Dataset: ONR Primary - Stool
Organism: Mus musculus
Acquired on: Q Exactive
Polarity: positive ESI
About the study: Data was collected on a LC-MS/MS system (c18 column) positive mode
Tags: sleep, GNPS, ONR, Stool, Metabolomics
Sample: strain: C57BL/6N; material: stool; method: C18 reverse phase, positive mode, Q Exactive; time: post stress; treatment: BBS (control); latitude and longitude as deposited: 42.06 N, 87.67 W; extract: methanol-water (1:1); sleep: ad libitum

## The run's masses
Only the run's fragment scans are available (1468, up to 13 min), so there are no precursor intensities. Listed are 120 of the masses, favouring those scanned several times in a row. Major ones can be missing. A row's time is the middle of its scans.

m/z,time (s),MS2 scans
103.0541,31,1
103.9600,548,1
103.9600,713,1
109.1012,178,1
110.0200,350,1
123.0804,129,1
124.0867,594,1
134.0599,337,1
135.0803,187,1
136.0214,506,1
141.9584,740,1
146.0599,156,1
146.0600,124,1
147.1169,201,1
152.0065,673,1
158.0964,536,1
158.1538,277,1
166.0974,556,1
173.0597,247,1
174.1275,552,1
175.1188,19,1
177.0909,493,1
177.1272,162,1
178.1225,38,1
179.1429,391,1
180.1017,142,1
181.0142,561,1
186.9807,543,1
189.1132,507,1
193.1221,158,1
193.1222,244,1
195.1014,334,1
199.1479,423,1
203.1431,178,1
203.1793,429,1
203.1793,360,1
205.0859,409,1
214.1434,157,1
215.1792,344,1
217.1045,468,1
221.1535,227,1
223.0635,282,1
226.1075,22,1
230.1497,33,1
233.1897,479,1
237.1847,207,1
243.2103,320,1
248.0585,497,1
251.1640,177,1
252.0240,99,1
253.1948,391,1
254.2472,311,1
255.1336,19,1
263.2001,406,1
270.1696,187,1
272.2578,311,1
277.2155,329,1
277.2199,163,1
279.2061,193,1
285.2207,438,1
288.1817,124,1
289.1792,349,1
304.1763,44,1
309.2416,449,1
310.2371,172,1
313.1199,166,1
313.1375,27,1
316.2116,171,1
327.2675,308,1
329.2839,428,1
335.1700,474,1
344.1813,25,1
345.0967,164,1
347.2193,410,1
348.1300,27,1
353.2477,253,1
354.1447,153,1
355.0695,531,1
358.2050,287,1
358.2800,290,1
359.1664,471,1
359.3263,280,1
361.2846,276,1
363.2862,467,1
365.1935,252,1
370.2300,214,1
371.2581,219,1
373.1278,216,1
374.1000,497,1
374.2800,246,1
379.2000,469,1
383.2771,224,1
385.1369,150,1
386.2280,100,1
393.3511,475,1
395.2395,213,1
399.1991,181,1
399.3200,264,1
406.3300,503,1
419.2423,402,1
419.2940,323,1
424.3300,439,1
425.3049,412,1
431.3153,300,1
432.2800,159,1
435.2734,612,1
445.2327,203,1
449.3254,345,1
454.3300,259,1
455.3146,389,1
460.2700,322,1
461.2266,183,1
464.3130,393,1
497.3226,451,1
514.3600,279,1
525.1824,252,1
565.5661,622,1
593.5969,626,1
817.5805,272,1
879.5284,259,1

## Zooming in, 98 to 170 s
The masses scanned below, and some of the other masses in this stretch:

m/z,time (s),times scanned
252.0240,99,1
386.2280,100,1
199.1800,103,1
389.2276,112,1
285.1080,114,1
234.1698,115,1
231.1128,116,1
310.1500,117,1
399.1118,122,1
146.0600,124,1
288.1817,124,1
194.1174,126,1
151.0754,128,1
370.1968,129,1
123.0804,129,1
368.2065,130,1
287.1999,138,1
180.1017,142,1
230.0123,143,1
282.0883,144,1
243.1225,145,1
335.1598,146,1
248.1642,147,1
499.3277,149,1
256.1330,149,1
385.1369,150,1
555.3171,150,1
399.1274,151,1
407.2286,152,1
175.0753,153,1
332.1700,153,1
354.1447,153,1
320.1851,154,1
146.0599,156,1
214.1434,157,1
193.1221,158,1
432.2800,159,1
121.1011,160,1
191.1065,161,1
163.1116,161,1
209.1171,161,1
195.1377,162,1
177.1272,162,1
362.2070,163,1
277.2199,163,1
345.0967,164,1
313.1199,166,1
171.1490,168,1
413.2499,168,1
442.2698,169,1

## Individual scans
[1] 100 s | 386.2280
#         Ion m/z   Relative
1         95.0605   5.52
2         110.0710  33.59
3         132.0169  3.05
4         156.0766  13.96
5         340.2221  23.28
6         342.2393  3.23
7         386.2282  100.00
Tentative composition C18H32N3O6+. Estimated probability 0.62. Class: Carboxylic acids and derivatives.
Fragment ions:
386.2282 precursor
342.2393 C17H32N3O4+ (CO2 lost)
340.2221 C17H30N3O4+ (CH2O2 lost)
156.0766 C6H10N3O2+
110.0710 C5H8N3+
95.0605 C5H7N2+

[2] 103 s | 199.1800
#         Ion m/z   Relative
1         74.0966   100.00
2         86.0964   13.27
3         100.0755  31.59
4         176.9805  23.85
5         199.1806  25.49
Ion C11H23N2O+, likely [M+H]+ of C11H22N2O; structure open. Estimated probability 0.95. Class: Organic carbonic acids and derivatives.
Fragment ions:
199.1806 precursor
100.0755 C5H10NO+ (C6H13N lost)
86.0964 C5H12N+
74.0966 C4H12N+
Candidates for C11H22N2O [M+H]+, with the chance of each:
3-cyclohexyl-1,1-diethylurea, CCN(CC)C(=O)NC1CCCCC1: 14%
not listed: 86%

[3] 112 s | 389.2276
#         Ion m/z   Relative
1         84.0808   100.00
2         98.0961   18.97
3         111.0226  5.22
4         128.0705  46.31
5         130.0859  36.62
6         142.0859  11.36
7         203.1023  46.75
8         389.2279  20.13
Ion C18H33N2O7+, likely [M+H]+ of C18H32N2O7; structure open. Estimated probability 0.93. Class: Carboxylic acids and derivatives.
Fragment ions:
389.2279 precursor
203.1023 C8H15N2O4+
142.0859 C7H12NO2+
130.0859 C6H12NO2+
128.0705 C6H10NO2+
98.0961 C6H12N+
84.0808 C5H10N+

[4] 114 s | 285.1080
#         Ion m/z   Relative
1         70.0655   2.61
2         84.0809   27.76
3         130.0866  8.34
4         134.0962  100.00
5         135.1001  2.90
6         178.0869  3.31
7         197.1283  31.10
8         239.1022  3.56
C12H17N2O6+ fits the precursor's mass; [M+H]+ of C12H16N2O6. Structure not assigned.
Fragment ions:
197.1283 C10H17N2O2+ (C2O4 lost)
134.0962 C9H12N+
130.0866 C6H12NO2+
84.0809 C5H10N+

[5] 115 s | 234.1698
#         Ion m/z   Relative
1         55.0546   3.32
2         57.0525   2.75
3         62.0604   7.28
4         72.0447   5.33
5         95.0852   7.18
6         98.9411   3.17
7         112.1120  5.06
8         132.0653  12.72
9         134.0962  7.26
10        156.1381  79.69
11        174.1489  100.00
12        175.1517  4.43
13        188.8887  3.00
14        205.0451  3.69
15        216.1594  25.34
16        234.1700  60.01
Ion C11H24NO4+, likely [M+H]+ of C11H23NO4; structure open. Estimated probability 0.99.
Fragment ions:
234.1700 precursor
216.1594 C11H22NO3+ (H2O lost)
174.1489 C9H20NO2+ (C2H4O2 lost)
156.1381 C9H18NO+ (C2H6O3 lost)
134.0962 C9H12N+
132.0653 C5H10NO3+
112.1120 C7H14N+
95.0852 C7H11+
72.0447 C3H6NO+
62.0604 C2H8NO+
Candidates for C11H23NO4 [M+H]+, with the chance of each:
CCCCCC(O)C(CC(=O)O)NCCO (in silico): 10%
not listed: 90%

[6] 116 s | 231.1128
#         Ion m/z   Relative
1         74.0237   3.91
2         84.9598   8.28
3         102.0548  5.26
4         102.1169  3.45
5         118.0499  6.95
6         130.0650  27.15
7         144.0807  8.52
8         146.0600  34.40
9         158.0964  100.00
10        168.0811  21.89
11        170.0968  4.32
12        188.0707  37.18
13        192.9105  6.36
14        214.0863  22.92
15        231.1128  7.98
Tetrahydroharman-3-carboxylic acid, C13H14N2O2, [M+H]+, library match (level 2). SMILES [nH]1c2c(c3ccccc13)CC(C(=O)O)NC2C Regioisomers cannot be ruled out by MS2. Belongs to Alkaloids and derivatives / Harmala alkaloids.
Fragment ions:
231.1128 precursor
214.0863 C13H12NO2+ (NH3 lost)
188.0707 C11H10NO2+ (C2H5N lost)
170.0968 C12H12N+ (CH3NO2 lost)
168.0811 C12H10N+ (CH5NO2 lost)
158.0964 C11H12N+ (C2H3NO2 lost)
146.0600 C9H8NO+ (C4H7NO lost)
144.0807 C10H10N+ (C3H5NO2 lost)
130.0650 C9H8N+ indolylmethyl (quinolinium)
102.0548 C4H8NO2+
74.0237 C2H4NO2+

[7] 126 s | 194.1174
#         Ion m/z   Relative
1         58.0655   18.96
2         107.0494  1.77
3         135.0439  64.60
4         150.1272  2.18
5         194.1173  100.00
Ion C11H16NO2+, likely [M]+ of C11H16NO2; structure open. Estimated probability 0.88.
Fragment ions:
194.1173 precursor
135.0439 C8H7O2+ (C3H9N lost)
58.0655 C3H8N+
Candidates for C11H16NO2 [M]+, with the chance of each:
(4-carboxyphenyl)methyl-trimethylazanium, C[N+](C)(C)Cc1ccc(C(=O)O)cc1: 50%
(3-carboxyphenyl)methyl-trimethylazanium, C[N+](C)(C)Cc1cccc(C(=O)O)c1: 6%
not listed: 44%

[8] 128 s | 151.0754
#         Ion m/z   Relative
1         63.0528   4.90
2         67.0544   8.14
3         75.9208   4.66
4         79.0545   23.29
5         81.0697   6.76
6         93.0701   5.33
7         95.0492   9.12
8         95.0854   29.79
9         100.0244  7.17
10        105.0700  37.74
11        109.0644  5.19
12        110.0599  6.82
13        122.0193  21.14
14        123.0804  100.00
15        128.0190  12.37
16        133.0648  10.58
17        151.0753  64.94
Composition C9H11O2+; not identified further. Estimated probability 1.00.
Fragment ions:
151.0753 precursor
133.0648 C9H9O+ (H2O lost)
123.0804 C8H11O+ (CO lost)
109.0644 C7H9O+ (C2H2O lost)
105.0700 C8H9+ (CH2O2 lost)
95.0854 C7H11+ (C2O2 lost)
95.0492 C6H7O+ (C3H4O lost)
93.0701 C7H9+ (C2H2O2 lost)
81.0697 C6H9+ (C3H2O2 lost)
79.0545 C6H7+ (C3H4O2 lost)
67.0544 C5H7+ (C4H4O2 lost)
Candidates for C9H12O3 [M+H-H2O]+, with the chance of each:
4-(cyclopenten-1-yl)-4-oxobutanoic acid, O=C(O)CCC(=O)C1=CCCC1: 12%
3-(4-oxocyclohex-2-en-1-yl)propanoic acid, O=C(O)CCC1C=CC(=O)CC1: 8%
not listed: 80%

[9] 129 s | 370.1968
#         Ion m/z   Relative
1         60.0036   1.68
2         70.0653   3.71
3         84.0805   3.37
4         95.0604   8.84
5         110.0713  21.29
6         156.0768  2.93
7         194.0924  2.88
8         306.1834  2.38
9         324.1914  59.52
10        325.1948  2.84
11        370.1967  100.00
Ion C17H28N3O6+, likely [M+H]+ of C17H27N3O6; structure open. Estimated probability 0.88. Class: Carboxylic acids and derivatives.
Fragment ions:
370.1967 precursor
324.1914 C16H26N3O4+ (CH2O2 lost)
194.0924 C9H12N3O2+
156.0768 C6H10N3O2+
110.0713 C5H8N3+
95.0604 C5H7N2+
84.0805 C5H10N+
70.0653 C4H8N+
Candidates for C17H27N3O6 [M+H]+, with the chance of each:
O=C(O)CCCCCCCCC(O)C(=O)NC(Cc1cnc[nH]1)C(=O)O (in silico): 9%
O=C(O)CCCCCCCC(O)CC(=O)NC(Cc1cnc[nH]1)C(=O)O (in silico): 5%
not listed: 86%

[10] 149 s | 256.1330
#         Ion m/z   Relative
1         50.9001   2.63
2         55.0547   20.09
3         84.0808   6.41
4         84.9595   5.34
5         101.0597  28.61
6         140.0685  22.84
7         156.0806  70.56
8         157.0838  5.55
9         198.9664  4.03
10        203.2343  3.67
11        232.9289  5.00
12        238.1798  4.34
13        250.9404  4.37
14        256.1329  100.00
Ion C16H18NO2+, likely [M]+ of C16H18NO2; structure open. Estimated probability 0.86. Class: Pyridines and derivatives. This scan alone may not settle the call.
Fragment ions:
256.1329 precursor
156.0806 C11H10N+
101.0597 C5H9O2+
84.0808 C5H10N+
55.0547 C4H7+
Candidates for C16H18NO2 [M]+, with the chance of each:
O=C(O)CCCC[n+]1ccc(-c2ccccc2)cc1 (in silico): 16%
not listed: 84%

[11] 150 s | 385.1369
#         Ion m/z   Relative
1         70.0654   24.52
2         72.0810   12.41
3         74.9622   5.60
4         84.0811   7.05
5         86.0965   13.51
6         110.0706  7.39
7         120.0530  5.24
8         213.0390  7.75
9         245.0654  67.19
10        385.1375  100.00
Tentative composition C18H22N2NaO6+. Another ion of the same compound would help confirm this. Estimated probability 0.69.
Fragment ions:
385.1375 precursor
245.0654 C11H12NNaO4+•
213.0390 C9H9O6+
86.0965 C5H12N+
84.0811 C5H10N+
72.0810 C4H10N+
70.0654 C4H8N+

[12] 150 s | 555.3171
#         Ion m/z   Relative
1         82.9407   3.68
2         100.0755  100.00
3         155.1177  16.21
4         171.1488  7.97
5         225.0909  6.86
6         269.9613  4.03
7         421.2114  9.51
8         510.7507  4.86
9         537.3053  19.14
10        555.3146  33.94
Tentative composition C30H43N4O6+. This scan alone may not settle the call. Estimated probability 0.69.
Fragment ions:
555.3146 precursor
537.3053 C30H41N4O5+ (H2O lost)
421.2114 C25H29N2O4+
225.0909 C15H13O2+
171.1488 C9H19N2O+
155.1177 C8H15N2O+
100.0755 C5H10NO+

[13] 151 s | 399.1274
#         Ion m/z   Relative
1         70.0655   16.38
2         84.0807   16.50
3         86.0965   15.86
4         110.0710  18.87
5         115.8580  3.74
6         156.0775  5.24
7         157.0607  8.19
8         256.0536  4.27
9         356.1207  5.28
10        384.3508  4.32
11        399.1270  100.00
[M+Na]+ of C17H20N4O6; best candidate, uncertain: Riboflavin, Cc1cc2nc3c(=O)[nH]c(=O)nc-3n(CC(O)C(O)C(O)CO)c2cc1C. Estimated probability 0.70.
Fragment ions:
399.1270 precursor
356.1207 C16H19N3NaO5+ (HNCO lost)
256.0536 C7H11N3NaO6+
157.0607 C6H9N2O3+
110.0710 C5H8N3+
86.0965 C5H12N+
84.0807 C5H10N+
70.0655 C4H8N+
Candidates for C17H20N4O6 [M+Na]+, with the chance of each:
Riboflavin, Cc1cc2nc3c(=O)[nH]c(=O)nc-3n(CC(O)C(O)C(O)CO)c2cc1C: 70%
not listed: 30%

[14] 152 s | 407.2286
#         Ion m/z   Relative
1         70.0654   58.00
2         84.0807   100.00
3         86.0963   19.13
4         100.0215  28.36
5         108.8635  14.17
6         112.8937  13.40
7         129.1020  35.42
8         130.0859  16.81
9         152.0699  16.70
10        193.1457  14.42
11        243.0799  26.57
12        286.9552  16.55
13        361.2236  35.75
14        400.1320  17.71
Tentative composition C20H31N4O5+. The call may need more than this one scan. Estimated probability 0.69.
Fragment ions:
361.2236 C19H29N4O3+ (CH2O2 lost)
193.1457 C12H19NO+•
152.0699 C8H10NO2+
130.0859 C6H12NO2+
129.1020 C6H13N2O+
86.0963 C5H12N+
84.0807 C5H10N+
70.0654 C4H8N+
Candidates for C20H30N4O5 [M+H]+, with the chance of each:
Ile-Gln-Phe, CCC(C)C(N)C(=O)NC(CCC(N)=O)C(=O)NC(Cc1ccccc1)C(=O)O: 22%
Leu-Gln-Phe, CC(C)CC(N)C(=O)NC(CCC(N)=O)C(=O)NC(Cc1ccccc1)C(=O)O: 7%
not listed: 71%

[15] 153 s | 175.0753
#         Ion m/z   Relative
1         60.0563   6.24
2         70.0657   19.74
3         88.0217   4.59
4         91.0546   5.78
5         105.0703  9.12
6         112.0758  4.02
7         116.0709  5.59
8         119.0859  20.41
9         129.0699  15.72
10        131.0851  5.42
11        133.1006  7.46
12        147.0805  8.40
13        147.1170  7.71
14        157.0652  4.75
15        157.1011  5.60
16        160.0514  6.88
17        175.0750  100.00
Mass differences fit H2O to 157.0652, CO to 147.0805, CO2 to 131.0851, CH2O2 to 129.0699. By mass alone: 131.0851 C10H11+, 129.0699 C10H9+, 119.0859 C9H11+, 112.0758 C6H10NO+, 105.0703 C8H9+, 91.0546 C7H7+, 70.0657 C4H8N+. Often a marker: 91.0546 (benzyl or tropylium), 70.0657 (proline immonium); isomers are possible. Formula: undetermined. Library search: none.

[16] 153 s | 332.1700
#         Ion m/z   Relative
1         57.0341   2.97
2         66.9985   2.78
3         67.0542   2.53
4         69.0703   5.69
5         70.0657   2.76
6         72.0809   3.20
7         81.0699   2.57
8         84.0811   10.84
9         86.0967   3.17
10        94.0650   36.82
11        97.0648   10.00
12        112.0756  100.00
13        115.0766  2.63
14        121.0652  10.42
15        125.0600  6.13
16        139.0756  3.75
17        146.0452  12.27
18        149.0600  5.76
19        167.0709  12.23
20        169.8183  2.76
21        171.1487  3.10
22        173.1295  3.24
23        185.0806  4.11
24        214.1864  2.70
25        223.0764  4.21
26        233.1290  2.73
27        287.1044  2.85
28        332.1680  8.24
Tentative composition C15H26NO7+. Estimated probability 0.68.
Fragment ions:
332.1680 precursor
185.0806 C9H13O4+
167.0709 C9H11O3+
149.0600 C9H9O2+
146.0452 C5H8NO4+
125.0600 C7H9O2+
121.0652 C8H9O+
112.0756 C6H10NO+
97.0648 C6H9O+
94.0650 C6H8N+
84.0811 C5H10N+
69.0703 C5H9+

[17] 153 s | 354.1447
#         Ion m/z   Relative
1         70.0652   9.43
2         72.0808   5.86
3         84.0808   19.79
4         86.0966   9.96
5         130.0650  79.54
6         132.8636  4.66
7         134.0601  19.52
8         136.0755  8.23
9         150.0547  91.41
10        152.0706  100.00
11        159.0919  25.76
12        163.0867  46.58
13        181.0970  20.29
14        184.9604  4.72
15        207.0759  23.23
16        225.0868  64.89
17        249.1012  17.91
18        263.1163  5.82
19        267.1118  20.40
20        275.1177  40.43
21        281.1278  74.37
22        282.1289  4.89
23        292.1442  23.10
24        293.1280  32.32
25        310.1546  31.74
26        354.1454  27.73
Ion C19H20N3O4+, likely [M+H]+ of C19H19N3O4; structure open. Estimated probability 0.87.
Fragment ions:
354.1454 precursor
310.1546 C18H20N3O2+ (CO2 lost)
293.1280 C18H17N2O2+ (CH3NO2 lost)
292.1442 C18H18N3O+ (CH2O3 lost)
281.1278 C17H17N2O2+ (C2H3NO2 lost)
275.1177 C18H15N2O+ (CH5NO3 lost)
267.1118 C16H15N2O2+ (C3H5NO2 lost)
249.1012 C16H13N2O+
225.0868 C10H13N2O4+
207.0759 C10H11N2O3+
181.0970 C9H13N2O2+
163.0867 C9H11N2O+
159.0919 C10H11N2+
152.0706 C8H10NO2+
150.0547 C8H8NO2+
136.0755 C8H10NO+
134.0601 C8H8NO+
130.0650 C9H8N+
86.0966 C5H12N+
84.0808 C5H10N+
72.0808 C4H10N+
70.0652 C4H8N+
Candidates for C19H19N3O4 [M+H]+, with the chance of each:
Cc1ncc(CO)c(C2NC(C(=O)O)Cc3c2[nH]c2ccccc32)c1O: 46%
Cc1ncc(CO)c(C=NC(Cc2c[nH]c3ccccc23)C(=O)O)c1O: 9%
O=C(O)C1=CC(=CC=NC(Cc2c[nH]c3ccccc23)C(=O)O)CCN1: 3%
not listed: 42%

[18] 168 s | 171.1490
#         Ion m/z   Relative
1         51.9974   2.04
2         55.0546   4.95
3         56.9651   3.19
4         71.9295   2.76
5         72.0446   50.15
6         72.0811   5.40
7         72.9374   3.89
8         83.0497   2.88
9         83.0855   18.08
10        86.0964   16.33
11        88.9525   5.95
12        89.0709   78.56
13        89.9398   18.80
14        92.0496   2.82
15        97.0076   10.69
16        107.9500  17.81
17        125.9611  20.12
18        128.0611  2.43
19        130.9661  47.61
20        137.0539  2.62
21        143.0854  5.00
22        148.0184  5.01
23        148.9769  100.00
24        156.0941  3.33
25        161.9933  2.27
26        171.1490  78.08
Tentative composition C9H19N2O+.

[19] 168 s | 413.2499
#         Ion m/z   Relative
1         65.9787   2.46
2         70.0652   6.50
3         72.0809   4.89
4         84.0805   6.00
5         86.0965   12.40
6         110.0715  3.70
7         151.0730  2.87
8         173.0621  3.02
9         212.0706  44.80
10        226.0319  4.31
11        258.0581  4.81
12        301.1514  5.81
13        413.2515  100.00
By mass alone: 86.0965 C5H12N+, 84.0805 C5H10N+, 72.0809 C4H10N+, 70.0652 C4H8N+. Often a marker: 86.0965 (leucine or isoleucine immonium); isomers are possible. Formula: undetermined. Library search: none.

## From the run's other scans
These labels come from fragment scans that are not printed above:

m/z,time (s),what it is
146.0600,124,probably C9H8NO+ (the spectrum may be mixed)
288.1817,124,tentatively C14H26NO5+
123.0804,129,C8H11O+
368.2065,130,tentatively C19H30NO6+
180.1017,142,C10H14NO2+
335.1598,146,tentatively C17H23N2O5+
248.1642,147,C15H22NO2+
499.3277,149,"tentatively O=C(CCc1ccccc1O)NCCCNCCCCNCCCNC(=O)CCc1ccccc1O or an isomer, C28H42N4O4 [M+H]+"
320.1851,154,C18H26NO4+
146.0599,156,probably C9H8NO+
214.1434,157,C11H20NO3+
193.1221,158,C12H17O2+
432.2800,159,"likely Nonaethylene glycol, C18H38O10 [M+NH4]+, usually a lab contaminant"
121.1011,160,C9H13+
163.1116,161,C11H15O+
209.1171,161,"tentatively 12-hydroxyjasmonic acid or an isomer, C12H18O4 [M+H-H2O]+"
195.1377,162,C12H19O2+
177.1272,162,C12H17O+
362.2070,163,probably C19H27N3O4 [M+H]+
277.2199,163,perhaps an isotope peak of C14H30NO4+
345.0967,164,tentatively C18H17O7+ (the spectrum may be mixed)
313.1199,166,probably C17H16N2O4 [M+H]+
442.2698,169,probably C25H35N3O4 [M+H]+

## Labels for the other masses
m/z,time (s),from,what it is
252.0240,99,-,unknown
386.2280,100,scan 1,tentatively C18H32N3O6+
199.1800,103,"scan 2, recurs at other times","probably C11H22N2O [M+H]+ (perhaps background, or a peak's tail)"
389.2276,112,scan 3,probably C18H32N2O7 [M+H]+
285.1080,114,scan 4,probably C12H16N2O6 [M+H]+
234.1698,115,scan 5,probably C11H23NO4 [M+H]+
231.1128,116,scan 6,"putatively Tetrahydroharman-3-carboxylic acid, C13H14N2O2 [M+H]+"
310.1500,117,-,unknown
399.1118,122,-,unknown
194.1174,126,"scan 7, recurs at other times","probably C11H16NO2 [M]+ (perhaps background, or a peak's tail)"
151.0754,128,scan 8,C9H11O2+
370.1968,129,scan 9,probably C17H27N3O6 [M+H]+
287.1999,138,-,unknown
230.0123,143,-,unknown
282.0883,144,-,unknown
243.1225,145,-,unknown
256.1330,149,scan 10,probably C16H18NO2 [M]+
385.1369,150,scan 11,tentatively C18H22N2NaO6+
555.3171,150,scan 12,tentatively C30H43N4O6+
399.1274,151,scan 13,"tentatively Riboflavin, C17H20N4O6 [M+Na]+"
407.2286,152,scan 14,tentatively C20H31N4O5+
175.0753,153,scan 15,unknown
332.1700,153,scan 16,tentatively C15H26NO7+
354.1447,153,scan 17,probably C19H19N3O4 [M+H]+
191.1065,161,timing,probably [M+H-2H2O]+ of the molecule that gives 209.1171 (tentatively 12-hydroxyjasmonic acid or an isomer)
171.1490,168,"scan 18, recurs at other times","tentatively C9H19N2O+ (perhaps background, or a peak's tail)"
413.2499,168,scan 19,unknown

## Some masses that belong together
- At 161 s, 2 masses probably come from one molecule, tentatively 12-hydroxyjasmonic acid or an isomer (C12H18O4): 209.1171 [M+H-H2O]+ and 191.1065 [M+H-2H2O]+.